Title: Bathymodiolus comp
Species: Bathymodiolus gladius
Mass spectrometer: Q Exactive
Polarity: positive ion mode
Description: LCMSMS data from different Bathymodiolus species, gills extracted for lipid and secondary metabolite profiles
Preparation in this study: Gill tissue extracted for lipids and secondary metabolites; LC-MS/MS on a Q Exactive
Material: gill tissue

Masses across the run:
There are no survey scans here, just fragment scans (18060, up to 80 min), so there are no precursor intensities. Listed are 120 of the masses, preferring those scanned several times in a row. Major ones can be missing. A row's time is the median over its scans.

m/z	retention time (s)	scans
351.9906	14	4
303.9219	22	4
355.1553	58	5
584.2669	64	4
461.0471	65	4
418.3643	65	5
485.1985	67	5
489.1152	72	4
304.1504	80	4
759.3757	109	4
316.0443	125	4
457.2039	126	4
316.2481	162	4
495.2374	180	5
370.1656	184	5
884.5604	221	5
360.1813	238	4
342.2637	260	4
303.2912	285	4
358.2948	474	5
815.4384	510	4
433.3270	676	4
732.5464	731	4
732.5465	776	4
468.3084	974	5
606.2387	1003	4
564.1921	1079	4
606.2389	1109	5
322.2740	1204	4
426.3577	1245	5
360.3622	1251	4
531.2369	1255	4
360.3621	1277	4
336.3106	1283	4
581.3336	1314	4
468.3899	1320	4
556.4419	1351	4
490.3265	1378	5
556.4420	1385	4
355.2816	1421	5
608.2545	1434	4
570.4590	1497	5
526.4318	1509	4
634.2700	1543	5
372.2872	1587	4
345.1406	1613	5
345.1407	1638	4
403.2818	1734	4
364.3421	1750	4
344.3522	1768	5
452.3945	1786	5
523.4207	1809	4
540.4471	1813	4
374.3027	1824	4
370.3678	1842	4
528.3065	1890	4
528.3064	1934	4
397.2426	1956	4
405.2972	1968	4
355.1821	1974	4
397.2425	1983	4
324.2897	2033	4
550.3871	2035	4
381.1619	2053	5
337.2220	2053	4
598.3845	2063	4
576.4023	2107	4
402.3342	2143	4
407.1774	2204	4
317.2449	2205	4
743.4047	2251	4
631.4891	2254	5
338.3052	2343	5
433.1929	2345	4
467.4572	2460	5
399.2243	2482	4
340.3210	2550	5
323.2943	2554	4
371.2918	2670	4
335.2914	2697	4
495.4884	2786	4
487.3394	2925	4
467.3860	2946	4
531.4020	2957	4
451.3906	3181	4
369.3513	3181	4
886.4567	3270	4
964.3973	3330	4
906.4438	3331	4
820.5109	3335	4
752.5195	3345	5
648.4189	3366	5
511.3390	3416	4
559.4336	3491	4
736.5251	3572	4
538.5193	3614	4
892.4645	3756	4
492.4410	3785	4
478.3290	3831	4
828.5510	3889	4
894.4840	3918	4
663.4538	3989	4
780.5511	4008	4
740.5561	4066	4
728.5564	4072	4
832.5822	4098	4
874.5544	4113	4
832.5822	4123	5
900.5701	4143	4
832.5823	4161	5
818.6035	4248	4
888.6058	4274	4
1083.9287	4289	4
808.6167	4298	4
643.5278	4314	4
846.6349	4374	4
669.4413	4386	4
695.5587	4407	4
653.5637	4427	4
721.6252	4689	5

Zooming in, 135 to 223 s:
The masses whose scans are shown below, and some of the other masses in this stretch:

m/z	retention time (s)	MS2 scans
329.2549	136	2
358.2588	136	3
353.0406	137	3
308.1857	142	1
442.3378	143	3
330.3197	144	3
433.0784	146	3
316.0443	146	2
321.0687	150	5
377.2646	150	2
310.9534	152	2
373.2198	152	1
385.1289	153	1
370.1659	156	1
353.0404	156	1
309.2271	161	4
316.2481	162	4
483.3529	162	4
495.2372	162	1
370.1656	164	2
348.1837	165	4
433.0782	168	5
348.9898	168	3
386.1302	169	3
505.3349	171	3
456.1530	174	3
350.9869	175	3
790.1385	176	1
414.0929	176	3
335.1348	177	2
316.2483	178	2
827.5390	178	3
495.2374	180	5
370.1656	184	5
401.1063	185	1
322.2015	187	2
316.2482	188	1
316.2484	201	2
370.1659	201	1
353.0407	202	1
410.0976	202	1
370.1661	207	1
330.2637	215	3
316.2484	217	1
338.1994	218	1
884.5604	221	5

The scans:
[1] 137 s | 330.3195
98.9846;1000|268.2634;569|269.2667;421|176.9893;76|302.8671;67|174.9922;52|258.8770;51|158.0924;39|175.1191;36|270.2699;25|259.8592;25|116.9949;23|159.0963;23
Ion formula probably C19H41N2O2+. The selected precursor is its M+1 isotope peak.

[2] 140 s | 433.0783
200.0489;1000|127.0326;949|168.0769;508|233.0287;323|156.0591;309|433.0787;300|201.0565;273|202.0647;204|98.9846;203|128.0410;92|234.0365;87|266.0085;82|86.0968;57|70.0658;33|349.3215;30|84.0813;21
Ion C14H21N6O4S3+, likely [M+H]+ of C14H20N6O4S3; structure open. Confidence 0.88.
Peak formulas, by exact mass:
- m/z 86.0968 C5H12N+
- m/z 127.0326 C5H7N2S+
- m/z 156.0591 C6H10N3S+
- m/z 168.0769 C7H10N3O2+
- m/z 200.0489 C7H10N3O2S+
- m/z 202.0647 C7H12N3O2S+
- m/z 234.0365 C7H12N3O2S2+
- m/z 433.0787 C14H21N6O4S3+ precursor
Structure candidates for C14H20N6O4S3 [M+H]+, most likely first:
- Cn1cnc(SSSc2ncn(C)c2CC(N)C(=O)O)c1CC(N)C(=O)O (in silico), p=0.19
- other, p=0.81

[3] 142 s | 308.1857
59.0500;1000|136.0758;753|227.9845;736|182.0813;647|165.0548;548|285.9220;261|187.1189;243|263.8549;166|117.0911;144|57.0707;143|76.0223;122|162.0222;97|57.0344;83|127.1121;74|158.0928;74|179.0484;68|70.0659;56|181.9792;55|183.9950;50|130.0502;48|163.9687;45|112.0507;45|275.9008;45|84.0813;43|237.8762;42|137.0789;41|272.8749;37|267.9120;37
Likely Tyr-C8:0, CCCCCCCC(=O)NC(Cc1ccc(O)cc1)C(=O)O or a close isomer (C17H25NO4, [M+H]+). Confidence 0.75. Likely class: Carboxylic acids and derivatives.
Peak formulas, by exact mass:
- m/z 57.0344 C3H5O+
- m/z 57.0707 C4H9+
- m/z 59.0500 C3H7O+
- m/z 70.0659 C4H8N+
- m/z 84.0813 C5H10N+
- m/z 117.0911 C6H13O2+
- m/z 127.1121 C8H15O+
- m/z 130.0502 C5H8NO3+
- m/z 136.0758 C8H10NO+
- m/z 165.0548 C9H9O3+
- m/z 182.0813 C9H12NO3+
Structure candidates for C17H25NO4 [M+H]+, most likely first:
- Tyr-C8:0, CCCCCCCC(=O)NC(Cc1ccc(O)cc1)C(=O)O, p=0.40
- CCCCC(C)CC(=O)NC(Cc1ccc(O)cc1)C(=O)O (in silico), p=0.03
- CCCCCCCC(=O)NC(Cc1cccc(O)c1)C(=O)O (in silico), p=0.03
- other, p=0.54

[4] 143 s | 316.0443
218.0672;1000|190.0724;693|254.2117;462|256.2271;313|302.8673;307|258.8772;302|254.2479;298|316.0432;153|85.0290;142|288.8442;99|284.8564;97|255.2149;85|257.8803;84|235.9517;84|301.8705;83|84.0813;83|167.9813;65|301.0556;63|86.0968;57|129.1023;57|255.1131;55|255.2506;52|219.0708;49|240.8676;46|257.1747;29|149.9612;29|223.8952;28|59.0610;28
Losses from the precursor: H3PO4 to 218.0672. By mass alone: 86.0968 C5H12N+, 85.0290 C4H5O2+, 84.0813 C5H10N+.

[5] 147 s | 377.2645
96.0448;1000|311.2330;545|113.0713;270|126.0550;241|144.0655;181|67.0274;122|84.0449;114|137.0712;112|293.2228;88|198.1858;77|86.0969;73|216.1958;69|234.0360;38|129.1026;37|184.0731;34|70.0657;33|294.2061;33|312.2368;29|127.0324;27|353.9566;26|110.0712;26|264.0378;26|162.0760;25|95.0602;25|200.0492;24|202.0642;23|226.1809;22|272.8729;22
Ion C18H37N2O6+, likely [M+H]+ of C18H36N2O6; structure open. Confidence 0.83.
Peak formulas, by exact mass:
- m/z 84.0449 C4H6NO+
- m/z 86.0969 C5H12N+
- m/z 96.0448 C5H6NO+
- m/z 113.0713 C5H9N2O+
- m/z 126.0550 C6H8NO2+
- m/z 137.0712 C7H9N2O+
- m/z 144.0655 C6H10NO3+
- m/z 198.1858 C12H24NO+
- m/z 216.1958 C12H26NO2+
- m/z 293.2228 C17H29N2O2+
- m/z 311.2330 C17H31N2O3+

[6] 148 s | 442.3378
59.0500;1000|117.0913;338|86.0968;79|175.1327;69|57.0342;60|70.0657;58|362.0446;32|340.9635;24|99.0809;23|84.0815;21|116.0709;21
[M+NH4]+ of C21H44O8, probably PPG (7), CC(O)COC(C)COC(C)COC(C)COC(C)COC(C)COC(C)CO. Confidence 0.83.
Peak formulas, by exact mass:
- m/z 57.0342 C3H5O+
- m/z 59.0500 C3H7O+
- m/z 117.0913 C6H13O2+
- m/z 175.1327 C9H19O3+
Structure candidates for C21H44O8 [M+NH4]+, most likely first:
- PPG (7), CC(O)COC(C)COC(C)COC(C)COC(C)COC(C)COC(C)CO, p=0.83
- CC(O)COCC(C)OCC(C)OCC(C)OCC(C)OCC(C)OCC(C)O, p=0.03
- other, p=0.14

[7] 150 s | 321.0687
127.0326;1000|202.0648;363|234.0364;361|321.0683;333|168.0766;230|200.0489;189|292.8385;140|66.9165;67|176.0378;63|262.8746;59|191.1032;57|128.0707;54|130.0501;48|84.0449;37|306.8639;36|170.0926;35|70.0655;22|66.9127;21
Ion C10H17N4O4S2+, likely [M+H]+ of C10H16N4O4S2; structure open. Confidence 0.89. Likely class: Carboxylic acids and derivatives.
Peak formulas, by exact mass:
- m/z 127.0326 C5H7N2S+
- m/z 128.0707 C6H10NO2+
- m/z 130.0501 C5H8NO3+
- m/z 168.0766 C7H10N3O2+
- m/z 176.0378 C6H10NO3S+
- m/z 191.1032 C7H15N2O4+
- m/z 200.0489 C7H10N3O2S+
- m/z 202.0648 C7H12N3O2S+
- m/z 234.0364 C7H12N3O2S2+ loss of C3H5NO2
- m/z 321.0683 C10H17N4O4S2+ precursor
Structure candidates for C10H16N4O4S2 [M+H]+, most likely first:
- Cn1cnc(SSCC(N)C(=O)O)c1CC(N)C(=O)O (in silico), p=0.21
- other, p=0.79

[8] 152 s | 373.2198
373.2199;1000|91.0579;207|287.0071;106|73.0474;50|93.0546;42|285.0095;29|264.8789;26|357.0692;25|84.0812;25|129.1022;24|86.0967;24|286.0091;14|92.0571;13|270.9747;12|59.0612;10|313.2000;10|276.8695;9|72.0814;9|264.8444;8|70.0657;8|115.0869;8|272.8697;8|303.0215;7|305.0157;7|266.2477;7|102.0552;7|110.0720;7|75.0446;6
By mass alone: 129.1022 C6H13N2O+, 93.0546 C3H9O3+, 86.0967 C5H12N+, 84.0812 C5H10N+.

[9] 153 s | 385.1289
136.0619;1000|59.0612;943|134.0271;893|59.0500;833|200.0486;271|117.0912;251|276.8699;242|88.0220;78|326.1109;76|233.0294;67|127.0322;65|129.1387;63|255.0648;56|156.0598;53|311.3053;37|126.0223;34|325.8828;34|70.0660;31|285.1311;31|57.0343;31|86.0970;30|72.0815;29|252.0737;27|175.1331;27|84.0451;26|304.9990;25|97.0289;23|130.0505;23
Tentatively S-adenosylhomocysteine, Nc1ncnc2c1ncn2C1OC(CSCCC(N)C(=O)O)C(O)C1O (C14H20N6O5S, [M+H]+). Confidence 0.65.
Peak formulas, by exact mass:
- m/z 59.0500 C3H7O+
- m/z 59.0612 C2H7N2+
- m/z 88.0220 C3H6NS+
- m/z 117.0912 C6H13O2+
- m/z 127.0322 C5H7N2S+
- m/z 129.1387 C7H17N2+
- m/z 134.0271 C4H8NO2S+
- m/z 156.0598 C6H10N3S+
- m/z 200.0486 C7H10N3O2S+
Structure candidates for C14H20N6O5S [M+H]+, most likely first:
- S-adenosylhomocysteine, Nc1ncnc2c1ncn2C1OC(CSCCC(N)C(=O)O)C(O)C1O, p=0.65
- Nc1ncnc2c1ncn2C1OC(C(O)SCCC(N)C(=O)O)CC1O, p=0.03
- other, p=0.32

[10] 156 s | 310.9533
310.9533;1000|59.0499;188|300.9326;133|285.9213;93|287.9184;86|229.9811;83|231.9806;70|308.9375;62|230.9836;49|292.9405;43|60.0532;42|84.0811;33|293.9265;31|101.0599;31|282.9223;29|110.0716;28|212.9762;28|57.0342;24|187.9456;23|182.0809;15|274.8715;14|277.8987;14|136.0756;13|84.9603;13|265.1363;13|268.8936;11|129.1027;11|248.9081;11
Losses from the precursor: NH3 to 293.9265, C2H4 to 282.9223, H3PO4 to 212.9762. By mass alone: 110.0716 C5H8N3+, 101.0599 C5H9O2+, 84.0811 C5H10N+. Commonly read as 110.0716 (histidine immonium), 84.0811 (lysine or pipecolate immonium), though other structures fit.

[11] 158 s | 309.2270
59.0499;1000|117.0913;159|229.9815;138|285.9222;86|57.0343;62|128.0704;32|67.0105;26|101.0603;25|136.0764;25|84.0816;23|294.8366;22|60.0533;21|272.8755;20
Ion C15H33O6+, likely [M+H]+ of C15H32O6; structure open. This scan alone may not settle the call. Confidence 0.85.
Peak formulas, by exact mass:
- m/z 57.0343 C3H5O+
- m/z 59.0499 C3H7O+
- m/z 117.0913 C6H13O2+
Structure candidates for C15H32O6 [M+H]+, most likely first:
- PPG (5), CC(O)COC(C)COC(C)COC(C)COC(C)CO, p=0.10
- other, p=0.90

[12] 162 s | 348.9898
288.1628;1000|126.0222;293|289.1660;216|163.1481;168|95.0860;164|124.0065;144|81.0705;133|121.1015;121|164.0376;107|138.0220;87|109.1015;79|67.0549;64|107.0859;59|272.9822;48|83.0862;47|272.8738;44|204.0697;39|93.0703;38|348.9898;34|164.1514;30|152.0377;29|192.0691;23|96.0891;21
Composition C9H18Cl3NaO4P+; not identified further. This scan alone may not settle the call. Much of the strong signal is not assigned to this ion.

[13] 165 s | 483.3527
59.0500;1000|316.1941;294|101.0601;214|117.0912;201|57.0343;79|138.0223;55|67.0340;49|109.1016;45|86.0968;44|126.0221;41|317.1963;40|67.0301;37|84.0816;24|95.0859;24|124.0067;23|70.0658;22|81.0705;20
Tentatively PPG (8), CC(O)COC(C)COC(C)COC(C)COC(C)COC(C)COC(C)COC(C)CO (C24H50O9, [M+H]+). Confidence 0.56. Likely class: Organooxygen compounds.
Peak formulas, by exact mass:
- m/z 57.0343 C3H5O+
- m/z 59.0500 C3H7O+
- m/z 101.0601 C5H9O2+
- m/z 109.1016 C8H13+
- m/z 117.0912 C6H13O2+
Structure candidates for C24H50O9 [M+H]+, most likely first:
- PPG (8), CC(O)COC(C)COC(C)COC(C)COC(C)COC(C)COC(C)COC(C)CO, p=0.56
- other, p=0.44

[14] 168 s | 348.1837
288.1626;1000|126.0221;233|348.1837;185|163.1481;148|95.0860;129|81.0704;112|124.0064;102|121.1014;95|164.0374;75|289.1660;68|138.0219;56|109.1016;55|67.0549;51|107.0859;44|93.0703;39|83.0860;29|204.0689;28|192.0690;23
Losses from the precursor: C2H4O2 to 288.1626. By mass alone: 121.1014 C9H13+, 109.1016 C8H13+, 95.0860 C7H11+, 81.0704 C6H9+, 67.0549 C5H7+.

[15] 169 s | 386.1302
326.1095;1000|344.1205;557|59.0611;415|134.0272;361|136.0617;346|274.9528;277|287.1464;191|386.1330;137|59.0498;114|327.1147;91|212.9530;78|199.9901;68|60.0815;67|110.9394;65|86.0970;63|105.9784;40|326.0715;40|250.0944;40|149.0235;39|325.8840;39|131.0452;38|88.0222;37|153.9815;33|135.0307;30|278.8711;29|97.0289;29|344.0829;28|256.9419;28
Losses from the precursor: C2H2O to 344.1205, C2H4O2 to 326.1095. By mass alone: 86.0970 C5H12N+.

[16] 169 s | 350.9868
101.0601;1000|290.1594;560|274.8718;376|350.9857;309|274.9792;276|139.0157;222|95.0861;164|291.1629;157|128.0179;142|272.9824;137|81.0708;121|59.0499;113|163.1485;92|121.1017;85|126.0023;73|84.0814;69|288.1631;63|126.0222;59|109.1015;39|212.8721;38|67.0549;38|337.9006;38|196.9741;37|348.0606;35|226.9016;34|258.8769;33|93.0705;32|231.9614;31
By mass alone: 121.1017 C9H13+, 101.0601 C5H9O2+, 95.0861 C7H11+, 84.0814 C5H10N+.

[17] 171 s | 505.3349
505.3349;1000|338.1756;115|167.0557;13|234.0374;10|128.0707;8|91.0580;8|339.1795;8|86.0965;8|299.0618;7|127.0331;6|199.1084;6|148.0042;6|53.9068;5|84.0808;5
Composition C24H50NaO9+; not identified further. Another ion of the same compound would help confirm this.

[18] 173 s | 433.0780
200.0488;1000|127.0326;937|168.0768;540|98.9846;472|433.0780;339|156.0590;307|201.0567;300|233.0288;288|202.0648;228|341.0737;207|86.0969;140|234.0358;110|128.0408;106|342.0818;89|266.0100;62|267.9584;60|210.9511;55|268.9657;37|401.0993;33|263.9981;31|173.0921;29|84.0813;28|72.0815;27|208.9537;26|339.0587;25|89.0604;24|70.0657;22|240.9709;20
Ion C14H21N6O4S3+, likely [M+H]+ of C14H20N6O4S3; structure open. Confidence 0.87.
Peak formulas, by exact mass:
- m/z 86.0969 C5H12N+
- m/z 127.0326 C5H7N2S+
- m/z 156.0590 C6H10N3S+
- m/z 168.0768 C7H10N3O2+
- m/z 200.0488 C7H10N3O2S+
- m/z 202.0648 C7H12N3O2S+
- m/z 266.0100 C7H12N3O2S3+
- m/z 341.0737 C13H17N4O3S2+ loss of CH4N2OS
- m/z 433.0780 C14H21N6O4S3+ precursor
Structure candidates for C14H20N6O4S3 [M+H]+, most likely first:
- Cn1cnc(SSSc2ncn(C)c2CC(N)C(=O)O)c1CC(N)C(=O)O (in silico), p=0.19
- other, p=0.81

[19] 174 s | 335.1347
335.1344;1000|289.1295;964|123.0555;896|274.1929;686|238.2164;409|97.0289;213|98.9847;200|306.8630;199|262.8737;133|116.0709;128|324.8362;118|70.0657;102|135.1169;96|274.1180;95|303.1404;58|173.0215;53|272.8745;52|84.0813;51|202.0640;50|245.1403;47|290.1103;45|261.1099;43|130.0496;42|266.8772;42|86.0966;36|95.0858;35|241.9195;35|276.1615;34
Losses from the precursor: CH2O2 to 289.1295. By mass alone: 135.1169 C10H15+, 123.0555 C6H7N2O+, 116.0709 C5H10NO2+, 97.0289 C5H5O2+, 84.0813 C5H10N+, 70.0657 C4H8N+.

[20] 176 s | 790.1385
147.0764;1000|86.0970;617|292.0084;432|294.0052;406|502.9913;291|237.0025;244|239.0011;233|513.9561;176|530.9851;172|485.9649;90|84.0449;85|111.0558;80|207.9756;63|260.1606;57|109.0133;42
By mass alone: 111.0558 C5H7N2O+, 86.0970 C5H12N+, 84.0449 C4H6NO+. Commonly read as 86.0970 (leucine or isoleucine immonium), though other structures fit.

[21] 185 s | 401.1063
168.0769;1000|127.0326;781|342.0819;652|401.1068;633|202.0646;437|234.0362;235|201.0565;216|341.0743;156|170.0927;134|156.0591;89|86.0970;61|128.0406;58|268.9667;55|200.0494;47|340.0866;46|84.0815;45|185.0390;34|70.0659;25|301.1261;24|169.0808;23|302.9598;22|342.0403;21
Ion C14H21N6O4S2+, likely [M+H]+ of C14H20N6O4S2; structure open. Confidence 0.72.
Peak formulas, by exact mass:
- m/z 84.0815 C5H10N+
- m/z 86.0970 C5H12N+
- m/z 127.0326 C5H7N2S+
- m/z 156.0591 C6H10N3S+
- m/z 168.0769 C7H10N3O2+
- m/z 170.0927 C7H12N3O2+
- m/z 200.0494 C7H10N3O2S+
- m/z 202.0646 C7H12N3O2S+
- m/z 341.0743 C13H17N4O3S2+ loss of CH4N2O
- m/z 342.0819 C13H18N4O3S2+•
- m/z 401.1068 C14H21N6O4S2+ precursor
Structure candidates for C14H20N6O4S2 [M+H]+, most likely first:
- ovothiol A disulfide, Cn1cnc(SSc2ncn(C)c2CC(N)C(=O)O)c1CC(N)C(=O)O, p=0.34
- Cn1cnc(CC(N)C(=O)O)c1SSc1c(CC(N)C(=O)O)ncn1C, p=0.19
- other, p=0.47

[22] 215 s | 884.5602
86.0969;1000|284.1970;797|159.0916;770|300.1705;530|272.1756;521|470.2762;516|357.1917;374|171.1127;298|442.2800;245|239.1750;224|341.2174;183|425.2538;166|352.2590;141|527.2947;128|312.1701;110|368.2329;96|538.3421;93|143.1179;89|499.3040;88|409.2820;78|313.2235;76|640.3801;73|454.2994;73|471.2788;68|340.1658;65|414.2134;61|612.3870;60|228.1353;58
Ion C45H74N9O9+, likely [M+H]+ of C45H73N9O9; structure open. Confidence 0.95. Likely class: Polypeptides.
Peak formulas, by exact mass:
- m/z 86.0969 C5H12N+
- m/z 143.1179 C7H15N2O+
- m/z 159.0916 C10H11N2+
- m/z 171.1127 C8H15N2O2+
- m/z 228.1353 C10H18N3O3+
- m/z 239.1750 C11H21N5O+•
- m/z 284.1970 C14H26N3O3+
- m/z 300.1705 C15H20N6O+•
- m/z 312.1701 C16H20N6O+•
- m/z 340.1658 C19H22N3O3+
- m/z 341.2174 C15H33O8+
- m/z 357.1917 C18H29O7+
- m/z 414.2134 C20H32NO8+
- m/z 425.2538 C23H37O7+
- m/z 454.2994 C17H40N7O7+
- m/z 470.2762 C24H40NO8+
- m/z 527.2947 C22H39N8O7+
- m/z 640.3801 C28H50N9O8+

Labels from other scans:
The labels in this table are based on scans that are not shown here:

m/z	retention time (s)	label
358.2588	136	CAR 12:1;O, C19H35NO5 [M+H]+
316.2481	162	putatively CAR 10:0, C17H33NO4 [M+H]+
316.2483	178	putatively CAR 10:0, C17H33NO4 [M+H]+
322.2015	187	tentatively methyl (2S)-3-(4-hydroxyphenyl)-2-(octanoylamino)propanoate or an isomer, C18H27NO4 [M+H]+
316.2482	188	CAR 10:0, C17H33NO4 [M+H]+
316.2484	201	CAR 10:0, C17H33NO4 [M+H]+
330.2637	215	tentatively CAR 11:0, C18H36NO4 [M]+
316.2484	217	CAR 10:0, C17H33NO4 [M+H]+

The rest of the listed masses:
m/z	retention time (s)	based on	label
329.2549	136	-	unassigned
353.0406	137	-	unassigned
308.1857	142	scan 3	likely Tyr-C8:0 or an isomer, C17H25NO4 [M+H]+
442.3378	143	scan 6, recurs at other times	likely PPG (7), C21H44O8 [M+NH4]+, usually a lab contaminant (perhaps background, or a peak's tail)
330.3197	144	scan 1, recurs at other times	perhaps an isotope peak of C19H41N2O2+ (perhaps background, or a peak's tail)
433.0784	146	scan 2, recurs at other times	probably C14H20N6O4S3 [M+H]+ (perhaps background, or a peak's tail)
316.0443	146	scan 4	unassigned
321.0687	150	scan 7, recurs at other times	probably C10H16N4O4S2 [M+H]+ (perhaps background, or a peak's tail)
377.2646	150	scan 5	probably C18H36N2O6 [M+H]+
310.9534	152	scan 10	unassigned
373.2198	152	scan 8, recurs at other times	unassigned (perhaps background, or a peak's tail)
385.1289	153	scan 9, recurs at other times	tentatively S-adenosylhomocysteine, C14H20N6O5S [M+H]+ (perhaps background, or a peak's tail)
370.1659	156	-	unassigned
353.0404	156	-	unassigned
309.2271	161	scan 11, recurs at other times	probably C15H32O6 [M+H]+ (perhaps background, or a peak's tail)
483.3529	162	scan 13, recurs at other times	tentatively PPG (8), C24H50O9 [M+H]+, usually a lab contaminant (perhaps background, or a peak's tail)
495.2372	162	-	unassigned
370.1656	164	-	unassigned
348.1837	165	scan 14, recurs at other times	unassigned (perhaps background, or a peak's tail)
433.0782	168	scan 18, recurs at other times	probably C14H20N6O4S3 [M+H]+ (perhaps background, or a peak's tail)
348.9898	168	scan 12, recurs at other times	probably C9H18Cl3NaO4P+ (the spectrum may be mixed) (perhaps background, or a peak's tail)
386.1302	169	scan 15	unassigned
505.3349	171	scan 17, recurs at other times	probably C24H50NaO9+ (perhaps background, or a peak's tail)
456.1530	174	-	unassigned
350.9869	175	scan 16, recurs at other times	unassigned (perhaps background, or a peak's tail)
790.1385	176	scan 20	unassigned
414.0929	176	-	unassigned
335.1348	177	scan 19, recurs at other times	unassigned (perhaps background, or a peak's tail)
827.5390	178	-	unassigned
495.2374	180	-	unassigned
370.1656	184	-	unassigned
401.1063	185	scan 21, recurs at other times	probably C14H20N6O4S2 [M+H]+ (perhaps background, or a peak's tail)
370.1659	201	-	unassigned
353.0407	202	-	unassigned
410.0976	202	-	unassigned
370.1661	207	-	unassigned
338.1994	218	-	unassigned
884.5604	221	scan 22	probably C45H73N9O9 [M+H]+